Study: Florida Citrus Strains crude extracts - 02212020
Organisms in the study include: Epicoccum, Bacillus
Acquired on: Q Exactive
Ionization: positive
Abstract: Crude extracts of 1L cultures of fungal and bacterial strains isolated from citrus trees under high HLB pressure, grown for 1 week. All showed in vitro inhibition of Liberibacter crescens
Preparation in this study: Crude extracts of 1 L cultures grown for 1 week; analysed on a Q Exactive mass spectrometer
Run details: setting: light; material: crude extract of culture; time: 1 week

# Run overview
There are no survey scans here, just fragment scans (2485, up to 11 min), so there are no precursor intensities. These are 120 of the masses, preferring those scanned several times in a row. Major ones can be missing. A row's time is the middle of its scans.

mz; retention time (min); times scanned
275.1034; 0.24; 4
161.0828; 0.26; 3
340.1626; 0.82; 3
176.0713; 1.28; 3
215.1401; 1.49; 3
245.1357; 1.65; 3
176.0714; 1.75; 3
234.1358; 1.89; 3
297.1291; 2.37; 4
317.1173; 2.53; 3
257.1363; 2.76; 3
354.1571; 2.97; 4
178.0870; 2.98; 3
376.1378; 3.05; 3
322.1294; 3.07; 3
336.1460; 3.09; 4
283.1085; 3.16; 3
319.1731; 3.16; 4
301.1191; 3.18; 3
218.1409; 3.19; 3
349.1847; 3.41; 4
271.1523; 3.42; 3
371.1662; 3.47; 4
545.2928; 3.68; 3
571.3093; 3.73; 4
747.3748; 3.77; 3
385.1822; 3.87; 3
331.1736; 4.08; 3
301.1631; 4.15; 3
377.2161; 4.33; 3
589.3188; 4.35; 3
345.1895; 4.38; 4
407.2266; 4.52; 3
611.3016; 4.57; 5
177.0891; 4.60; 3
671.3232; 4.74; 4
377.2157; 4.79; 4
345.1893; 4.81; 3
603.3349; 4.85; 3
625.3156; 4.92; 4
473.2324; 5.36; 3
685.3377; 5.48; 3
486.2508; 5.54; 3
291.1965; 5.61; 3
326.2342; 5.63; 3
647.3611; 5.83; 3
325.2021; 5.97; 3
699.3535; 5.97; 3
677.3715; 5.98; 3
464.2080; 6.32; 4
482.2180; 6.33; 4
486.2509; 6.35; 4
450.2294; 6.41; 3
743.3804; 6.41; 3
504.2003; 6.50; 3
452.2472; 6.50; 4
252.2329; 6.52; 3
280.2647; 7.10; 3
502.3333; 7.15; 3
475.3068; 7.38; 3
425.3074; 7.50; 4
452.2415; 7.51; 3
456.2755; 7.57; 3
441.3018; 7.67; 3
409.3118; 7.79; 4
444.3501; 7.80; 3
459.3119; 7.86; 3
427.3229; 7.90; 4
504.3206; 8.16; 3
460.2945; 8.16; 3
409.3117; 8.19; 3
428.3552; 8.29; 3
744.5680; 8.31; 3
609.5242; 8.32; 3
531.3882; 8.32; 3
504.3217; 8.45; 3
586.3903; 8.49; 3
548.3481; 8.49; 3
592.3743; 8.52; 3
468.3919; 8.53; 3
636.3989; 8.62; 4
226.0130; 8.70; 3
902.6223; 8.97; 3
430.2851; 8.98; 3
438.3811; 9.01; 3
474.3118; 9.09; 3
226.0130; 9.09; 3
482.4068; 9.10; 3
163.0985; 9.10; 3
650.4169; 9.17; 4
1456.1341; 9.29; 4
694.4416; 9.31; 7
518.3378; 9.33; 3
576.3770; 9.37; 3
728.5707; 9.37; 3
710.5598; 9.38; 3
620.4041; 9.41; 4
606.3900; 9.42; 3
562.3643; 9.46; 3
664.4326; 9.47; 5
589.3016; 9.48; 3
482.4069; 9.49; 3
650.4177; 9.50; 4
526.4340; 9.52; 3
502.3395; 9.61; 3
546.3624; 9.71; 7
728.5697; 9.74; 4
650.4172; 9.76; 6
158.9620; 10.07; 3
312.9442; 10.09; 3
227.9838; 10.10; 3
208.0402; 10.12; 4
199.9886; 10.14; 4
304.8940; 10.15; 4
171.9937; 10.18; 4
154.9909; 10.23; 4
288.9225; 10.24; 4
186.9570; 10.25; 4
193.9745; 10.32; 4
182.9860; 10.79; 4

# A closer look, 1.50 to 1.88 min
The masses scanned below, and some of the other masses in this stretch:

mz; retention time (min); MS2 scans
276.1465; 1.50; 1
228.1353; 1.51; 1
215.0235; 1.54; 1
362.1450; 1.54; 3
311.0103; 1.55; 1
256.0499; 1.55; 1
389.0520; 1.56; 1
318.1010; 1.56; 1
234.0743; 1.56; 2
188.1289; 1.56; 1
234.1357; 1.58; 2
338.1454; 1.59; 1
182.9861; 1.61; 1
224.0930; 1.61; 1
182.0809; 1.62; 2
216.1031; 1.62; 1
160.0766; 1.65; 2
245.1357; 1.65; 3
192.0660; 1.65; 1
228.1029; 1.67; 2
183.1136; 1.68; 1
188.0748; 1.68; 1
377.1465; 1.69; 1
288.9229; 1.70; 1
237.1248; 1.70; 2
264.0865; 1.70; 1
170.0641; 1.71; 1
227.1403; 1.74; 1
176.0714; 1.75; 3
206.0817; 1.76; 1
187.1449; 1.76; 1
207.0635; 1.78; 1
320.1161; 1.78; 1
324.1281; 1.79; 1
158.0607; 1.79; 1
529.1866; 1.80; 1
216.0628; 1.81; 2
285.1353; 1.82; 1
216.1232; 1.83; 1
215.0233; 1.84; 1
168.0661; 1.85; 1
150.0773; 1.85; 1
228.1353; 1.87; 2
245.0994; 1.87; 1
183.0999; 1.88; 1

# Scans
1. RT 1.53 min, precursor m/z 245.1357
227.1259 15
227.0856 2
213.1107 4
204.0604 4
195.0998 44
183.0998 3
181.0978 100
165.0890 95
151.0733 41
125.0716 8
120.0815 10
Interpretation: Tentative composition C8H17N6O3+. Estimated probability 0.69.
Peak assignments: 125.0716: C6H9N2O+; 165.0890: C6H9N6+; 195.0998: C7H11N6O+; 227.1259: C8H15N6O2+ (H2O lost)
Structure candidates for C8H16N6O3 [M+H]+, most likely first: COCN(COC)c1nc(N)nc(NCO)n1, p=0.26; COCNc1nc(NCO)nc(NCOC)n1, p=0.24; something else, p=0.50

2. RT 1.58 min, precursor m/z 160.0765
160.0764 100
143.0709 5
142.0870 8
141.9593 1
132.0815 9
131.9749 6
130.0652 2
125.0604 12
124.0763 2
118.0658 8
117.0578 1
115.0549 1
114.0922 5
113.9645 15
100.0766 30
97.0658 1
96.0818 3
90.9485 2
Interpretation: The ion is C10H10NO+.

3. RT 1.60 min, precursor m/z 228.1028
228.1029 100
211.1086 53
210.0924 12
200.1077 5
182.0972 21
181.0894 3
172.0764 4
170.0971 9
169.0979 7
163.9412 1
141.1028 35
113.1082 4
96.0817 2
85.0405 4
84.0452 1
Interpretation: Tentative composition C14H14NO2+.

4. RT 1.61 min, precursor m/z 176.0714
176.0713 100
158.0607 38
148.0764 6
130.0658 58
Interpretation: C10H10NO2+; most likely C10H9NO2 as [M+H]+. No structure assigned. Estimated probability 0.95.
Peak assignments: 130.0658: C9H8N+ (CH2O2 lost); 148.0764: C9H10NO+ (CO lost); 158.0607: C10H8NO+ (H2O lost); 176.0713: C10H10NO2+ (precursor)

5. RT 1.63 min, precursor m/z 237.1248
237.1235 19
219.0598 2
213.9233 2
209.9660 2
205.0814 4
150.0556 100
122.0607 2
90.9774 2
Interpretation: Tentative composition C12H17N2O3+. Estimated probability 0.68.
Peak assignments: 150.0556: C8H8NO2+ (C4H9NO lost); 237.1235: C12H17N2O3+ (precursor)

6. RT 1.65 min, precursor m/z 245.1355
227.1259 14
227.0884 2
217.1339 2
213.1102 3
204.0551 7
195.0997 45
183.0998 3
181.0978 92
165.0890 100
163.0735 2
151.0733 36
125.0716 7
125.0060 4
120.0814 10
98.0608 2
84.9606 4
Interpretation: Tentative composition C8H17N6O3+. Estimated probability 0.69.
Peak assignments: 125.0716: C6H9N2O+; 165.0890: C6H9N6+; 195.0997: C7H11N6O+; 227.1259: C8H15N6O2+ (H2O lost)
Structure candidates for C8H16N6O3 [M+H]+, most likely first: COCN(COC)c1nc(N)nc(NCO)n1, p=0.26; COCNc1nc(NCO)nc(NCOC)n1, p=0.24; something else, p=0.50

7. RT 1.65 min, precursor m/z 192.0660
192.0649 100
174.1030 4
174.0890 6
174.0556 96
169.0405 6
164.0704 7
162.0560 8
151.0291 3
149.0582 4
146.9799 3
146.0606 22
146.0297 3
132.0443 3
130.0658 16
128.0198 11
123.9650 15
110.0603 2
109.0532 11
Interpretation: Losses from the precursor: H2O to 174.0556, CH2O2 to 146.0606. Ranked ion formulas (unconfirmed): C10H10NO3+ 0.97. The first would be C10H9NO3 as [M+H]+. Under C10H10NO3+: assigned product ions: 174.0556 C10H8NO2+, 162.0560 C9H8NO2+, 146.0606 C9H8NO+, 130.0658 C9H8N+. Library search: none.

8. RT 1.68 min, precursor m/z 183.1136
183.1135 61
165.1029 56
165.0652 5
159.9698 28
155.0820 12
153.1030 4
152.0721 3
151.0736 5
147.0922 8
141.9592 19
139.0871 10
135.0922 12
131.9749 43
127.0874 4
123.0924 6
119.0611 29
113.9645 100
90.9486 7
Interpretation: The ion is C9H15N2O2+. This scan alone may not settle the call.

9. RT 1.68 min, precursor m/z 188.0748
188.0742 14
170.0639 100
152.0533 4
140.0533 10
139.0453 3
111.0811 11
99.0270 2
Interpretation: The ion is C8H14NO2S+. Estimated probability 1.00. Likely class: Azoles.
Peak assignments: 111.0811: C7H11O+ (CH3NOS lost); 140.0533: C7H10NS+ (CH4O2 lost); 152.0533: C8H10NS+ (2 H2O lost); 170.0639: C8H12NOS+ (H2O lost); 188.0742: C8H14NO2S+ (precursor)

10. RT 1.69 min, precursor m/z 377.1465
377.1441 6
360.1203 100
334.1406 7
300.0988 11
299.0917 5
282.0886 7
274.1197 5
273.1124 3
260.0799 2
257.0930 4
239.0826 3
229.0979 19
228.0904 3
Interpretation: The ion is C17H21N4O6+. Estimated probability 1.00.
Peak assignments: 229.0979: C13H13N2O2+; 274.1197: C14H16N3O3+; 282.0886: C15H12N3O3+; 300.0988: C15H14N3O4+ (C2H7NO2 lost); 334.1406: C16H20N3O5+ (HNCO lost); 360.1203: C17H18N3O6+ (NH3 lost); 377.1441: C17H21N4O6+ (precursor)

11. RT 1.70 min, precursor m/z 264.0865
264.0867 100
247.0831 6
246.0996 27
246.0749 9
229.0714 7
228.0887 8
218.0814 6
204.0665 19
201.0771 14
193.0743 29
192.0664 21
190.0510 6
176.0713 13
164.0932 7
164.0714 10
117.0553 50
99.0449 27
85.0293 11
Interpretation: Losses from the precursor: CH2O2 to 218.0814, C2H4O2 to 204.0665. Ranked ion formulas (unconfirmed): C13H14NO5+ 0.85. The first would be C13H13NO5 as [M+H]+. Under C13H14NO5+: peaks explained: 218.0814 C12H12NO3+, 204.0665 C11H10NO3+, 192.0664 C10H10NO3+, 190.0510 C10H8NO3+, 176.0713 C10H10NO2+, 164.0714 C9H10NO2+, 117.0553 C5H9O3+, 99.0449 C5H7O2+, 85.0293 C4H5O2+. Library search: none.

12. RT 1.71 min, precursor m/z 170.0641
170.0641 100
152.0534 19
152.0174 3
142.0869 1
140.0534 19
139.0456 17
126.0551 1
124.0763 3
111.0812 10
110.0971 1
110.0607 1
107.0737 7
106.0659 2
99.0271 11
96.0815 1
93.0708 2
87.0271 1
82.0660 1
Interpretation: The ion is C8H12NOS+. Estimated probability 1.00.
Peak assignments: 87.0271: C4H7S+ (C4H5NO lost); 93.0708: C7H9+ (CH3NOS lost); 99.0271: C5H7S+ (C3H5NO lost); 106.0659: C7H8N+ (CH4OS lost); 107.0737: C7H9N+•; 111.0812: C7H11O+ (CHNS lost); 124.0763: C7H10NO+ (CH2S lost); 139.0456: C7H9NS+•; 140.0534: C7H10NS+ (CH2O lost); 152.0534: C8H10NS+ (H2O lost); 170.0641: C8H12NOS+ (precursor)

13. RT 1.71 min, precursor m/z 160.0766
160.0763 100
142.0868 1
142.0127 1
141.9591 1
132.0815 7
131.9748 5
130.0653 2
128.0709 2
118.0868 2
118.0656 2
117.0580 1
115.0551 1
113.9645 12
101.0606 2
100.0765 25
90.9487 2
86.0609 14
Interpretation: C10H10NO+; most likely C10H9NO as [M+H]+. No structure assigned.

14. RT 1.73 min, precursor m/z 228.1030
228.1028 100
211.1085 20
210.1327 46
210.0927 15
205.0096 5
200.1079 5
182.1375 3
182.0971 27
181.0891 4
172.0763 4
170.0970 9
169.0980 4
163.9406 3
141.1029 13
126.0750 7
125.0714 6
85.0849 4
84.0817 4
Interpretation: C14H14NO2+; most likely C14H13NO2 as [M+H]+. No structure assigned.

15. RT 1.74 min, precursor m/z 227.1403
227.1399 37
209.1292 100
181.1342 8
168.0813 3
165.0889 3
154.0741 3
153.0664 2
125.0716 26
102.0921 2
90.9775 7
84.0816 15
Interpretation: C11H19N2O3+; most likely C11H18N2O3 as [M+H]+. No structure assigned. Estimated probability 0.92.
Peak assignments: 84.0816: C5H10N+; 125.0716: C6H9N2O+; 181.1342: C10H17N2O+ (CH2O2 lost); 209.1292: C11H17N2O2+ (H2O lost); 227.1399: C11H19N2O3+ (precursor)

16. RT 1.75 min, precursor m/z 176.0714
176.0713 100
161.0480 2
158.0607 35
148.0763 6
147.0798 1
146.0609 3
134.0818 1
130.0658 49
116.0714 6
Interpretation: The ion is C10H10NO2+. Estimated probability 1.00.
Peak assignments: 130.0658: C9H8N+ (CH2O2 lost); 146.0609: C9H8NO+ (CH2O lost); 148.0763: C9H10NO+ (CO lost); 158.0607: C10H8NO+ (H2O lost); 176.0713: C10H10NO2+ (precursor)

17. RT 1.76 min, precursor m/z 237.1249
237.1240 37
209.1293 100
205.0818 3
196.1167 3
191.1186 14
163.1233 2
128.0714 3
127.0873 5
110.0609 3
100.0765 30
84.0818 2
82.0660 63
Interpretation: The ion is C12H17N2O3+. Estimated probability 0.99.
Peak assignments: 82.0660: C5H8N+; 100.0765: C5H10NO+; 127.0873: C6H11N2O+; 191.1186: C11H15N2O+ (CH2O2 lost); 209.1293: C11H17N2O2+ (CO lost); 237.1240: C12H17N2O3+ (precursor)

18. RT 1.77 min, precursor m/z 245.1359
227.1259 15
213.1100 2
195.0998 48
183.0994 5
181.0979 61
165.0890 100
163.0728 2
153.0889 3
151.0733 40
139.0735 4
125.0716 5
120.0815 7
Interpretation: Tentative composition C8H17N6O3+. Estimated probability 0.69.
Peak assignments: 125.0716: C6H9N2O+; 165.0890: C6H9N6+; 195.0998: C7H11N6O+; 227.1259: C8H15N6O2+ (H2O lost)
Structure candidates for C8H16N6O3 [M+H]+, most likely first: COCN(COC)c1nc(N)nc(NCO)n1, p=0.26; COCNc1nc(NCO)nc(NCOC)n1, p=0.24; something else, p=0.50

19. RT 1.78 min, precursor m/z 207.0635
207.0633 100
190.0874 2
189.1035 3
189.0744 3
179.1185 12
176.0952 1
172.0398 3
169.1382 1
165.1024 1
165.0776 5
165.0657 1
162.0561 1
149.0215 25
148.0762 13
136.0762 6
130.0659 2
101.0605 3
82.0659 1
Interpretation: C9H12NaO4+; most likely C9H12O4 as [M+Na]+. No structure assigned.

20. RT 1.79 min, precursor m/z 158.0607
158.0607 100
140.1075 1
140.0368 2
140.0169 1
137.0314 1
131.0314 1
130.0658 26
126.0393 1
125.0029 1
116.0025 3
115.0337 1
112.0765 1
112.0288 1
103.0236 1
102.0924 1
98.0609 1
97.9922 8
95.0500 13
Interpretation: C10H8NO+; most likely C10H7NO as [M+H]+. No structure assigned. Estimated probability 0.82.
Peak assignments: 130.0658: C9H8N+ (CO lost); 158.0607: C10H8NO+ (precursor)

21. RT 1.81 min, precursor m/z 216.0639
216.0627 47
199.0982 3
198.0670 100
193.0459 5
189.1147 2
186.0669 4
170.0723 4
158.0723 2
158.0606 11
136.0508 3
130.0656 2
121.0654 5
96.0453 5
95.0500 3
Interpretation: Tentative composition C10H11NNaO3+. This ion alone may not settle the call.

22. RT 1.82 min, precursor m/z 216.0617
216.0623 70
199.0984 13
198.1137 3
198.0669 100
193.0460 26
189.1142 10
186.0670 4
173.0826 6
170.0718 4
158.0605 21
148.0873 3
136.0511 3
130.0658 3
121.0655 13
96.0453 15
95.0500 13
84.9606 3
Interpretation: No confident formula. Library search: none.

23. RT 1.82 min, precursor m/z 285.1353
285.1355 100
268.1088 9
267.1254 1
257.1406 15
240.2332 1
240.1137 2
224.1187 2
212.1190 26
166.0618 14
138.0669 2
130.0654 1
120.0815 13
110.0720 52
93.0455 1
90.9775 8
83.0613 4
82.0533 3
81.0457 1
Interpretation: [M+H]+ of C15H16N4O2; probably CYCLO(-HIS-PHE), O=C1NC(Cc2cnc[nH]2)C(=O)NC1Cc1ccccc1 or a near isomer. Estimated probability 0.71.
Peak assignments: 83.0613: C4H7N2+; 110.0720: C5H8N3+; 120.0815: C8H10N+; 166.0618: C7H8N3O2+; 212.1190: C13H14N3+ (C2H3NO2 lost); 240.1137: C14H14N3O+ (CH3NO lost); 257.1406: C14H17N4O+ (CO lost); 268.1088: C15H14N3O2+ (NH3 lost); 285.1355: C15H17N4O2+ (precursor)

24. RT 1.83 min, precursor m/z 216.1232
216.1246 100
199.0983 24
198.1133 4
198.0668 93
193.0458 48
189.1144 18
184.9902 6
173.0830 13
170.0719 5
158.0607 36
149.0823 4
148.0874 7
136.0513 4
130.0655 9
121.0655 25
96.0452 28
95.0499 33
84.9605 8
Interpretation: Tentative composition C10H18NO4+. This scan alone may not settle the call.

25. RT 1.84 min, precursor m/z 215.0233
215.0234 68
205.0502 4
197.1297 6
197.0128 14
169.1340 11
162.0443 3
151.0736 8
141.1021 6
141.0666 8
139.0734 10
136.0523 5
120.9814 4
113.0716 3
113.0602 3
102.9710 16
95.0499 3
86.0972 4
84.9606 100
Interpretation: Losses from the precursor: H2O to 197.0128. No confident formula. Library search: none.

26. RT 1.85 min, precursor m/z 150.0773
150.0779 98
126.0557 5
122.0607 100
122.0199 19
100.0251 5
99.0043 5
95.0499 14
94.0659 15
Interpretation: The ion is C6H8N5+. Possibly formed in the source.

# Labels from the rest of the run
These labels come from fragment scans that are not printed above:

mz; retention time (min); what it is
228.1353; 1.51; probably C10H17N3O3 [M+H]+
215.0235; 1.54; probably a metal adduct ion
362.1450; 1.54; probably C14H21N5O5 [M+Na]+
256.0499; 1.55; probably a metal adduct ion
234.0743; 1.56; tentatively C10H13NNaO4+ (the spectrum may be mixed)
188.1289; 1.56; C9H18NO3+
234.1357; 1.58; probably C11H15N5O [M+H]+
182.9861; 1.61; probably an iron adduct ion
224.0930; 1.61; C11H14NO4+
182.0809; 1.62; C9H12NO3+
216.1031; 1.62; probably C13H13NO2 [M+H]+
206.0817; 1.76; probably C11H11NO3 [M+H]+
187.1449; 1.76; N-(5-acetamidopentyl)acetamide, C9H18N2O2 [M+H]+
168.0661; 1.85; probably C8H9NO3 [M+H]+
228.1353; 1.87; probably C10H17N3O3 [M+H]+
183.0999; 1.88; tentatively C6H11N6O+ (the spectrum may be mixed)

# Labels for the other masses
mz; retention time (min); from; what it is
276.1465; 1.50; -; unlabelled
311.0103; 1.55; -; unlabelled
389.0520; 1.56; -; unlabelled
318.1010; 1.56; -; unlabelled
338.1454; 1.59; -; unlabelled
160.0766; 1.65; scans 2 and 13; probably C10H9NO [M+H]+
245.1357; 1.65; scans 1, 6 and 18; tentatively C8H17N6O3+
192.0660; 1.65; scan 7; unlabelled
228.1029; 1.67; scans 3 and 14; probably C14H13NO2 [M+H]+
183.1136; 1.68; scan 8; probably C9H15N2O2+
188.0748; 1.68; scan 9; C8H14NO2S+
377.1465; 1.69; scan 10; C17H21N4O6+
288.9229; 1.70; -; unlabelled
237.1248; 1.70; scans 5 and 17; tentatively C12H17N2O3+
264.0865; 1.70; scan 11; unlabelled
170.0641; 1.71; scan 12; C8H12NOS+
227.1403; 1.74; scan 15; probably C11H18N2O3 [M+H]+
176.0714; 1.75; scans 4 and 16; probably C10H9NO2 [M+H]+
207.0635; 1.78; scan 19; probably C9H12O4 [M+Na]+
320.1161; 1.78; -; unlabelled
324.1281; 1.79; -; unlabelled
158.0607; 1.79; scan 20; probably C10H7NO [M+H]+
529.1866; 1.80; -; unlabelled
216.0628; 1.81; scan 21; tentatively C10H11NNaO3+
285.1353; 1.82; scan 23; likely CYCLO(-HIS-PHE) or an isomer, C15H16N4O2 [M+H]+
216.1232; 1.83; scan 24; tentatively C10H18NO4+
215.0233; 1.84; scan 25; unlabelled
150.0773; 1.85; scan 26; probably C6H8N5+
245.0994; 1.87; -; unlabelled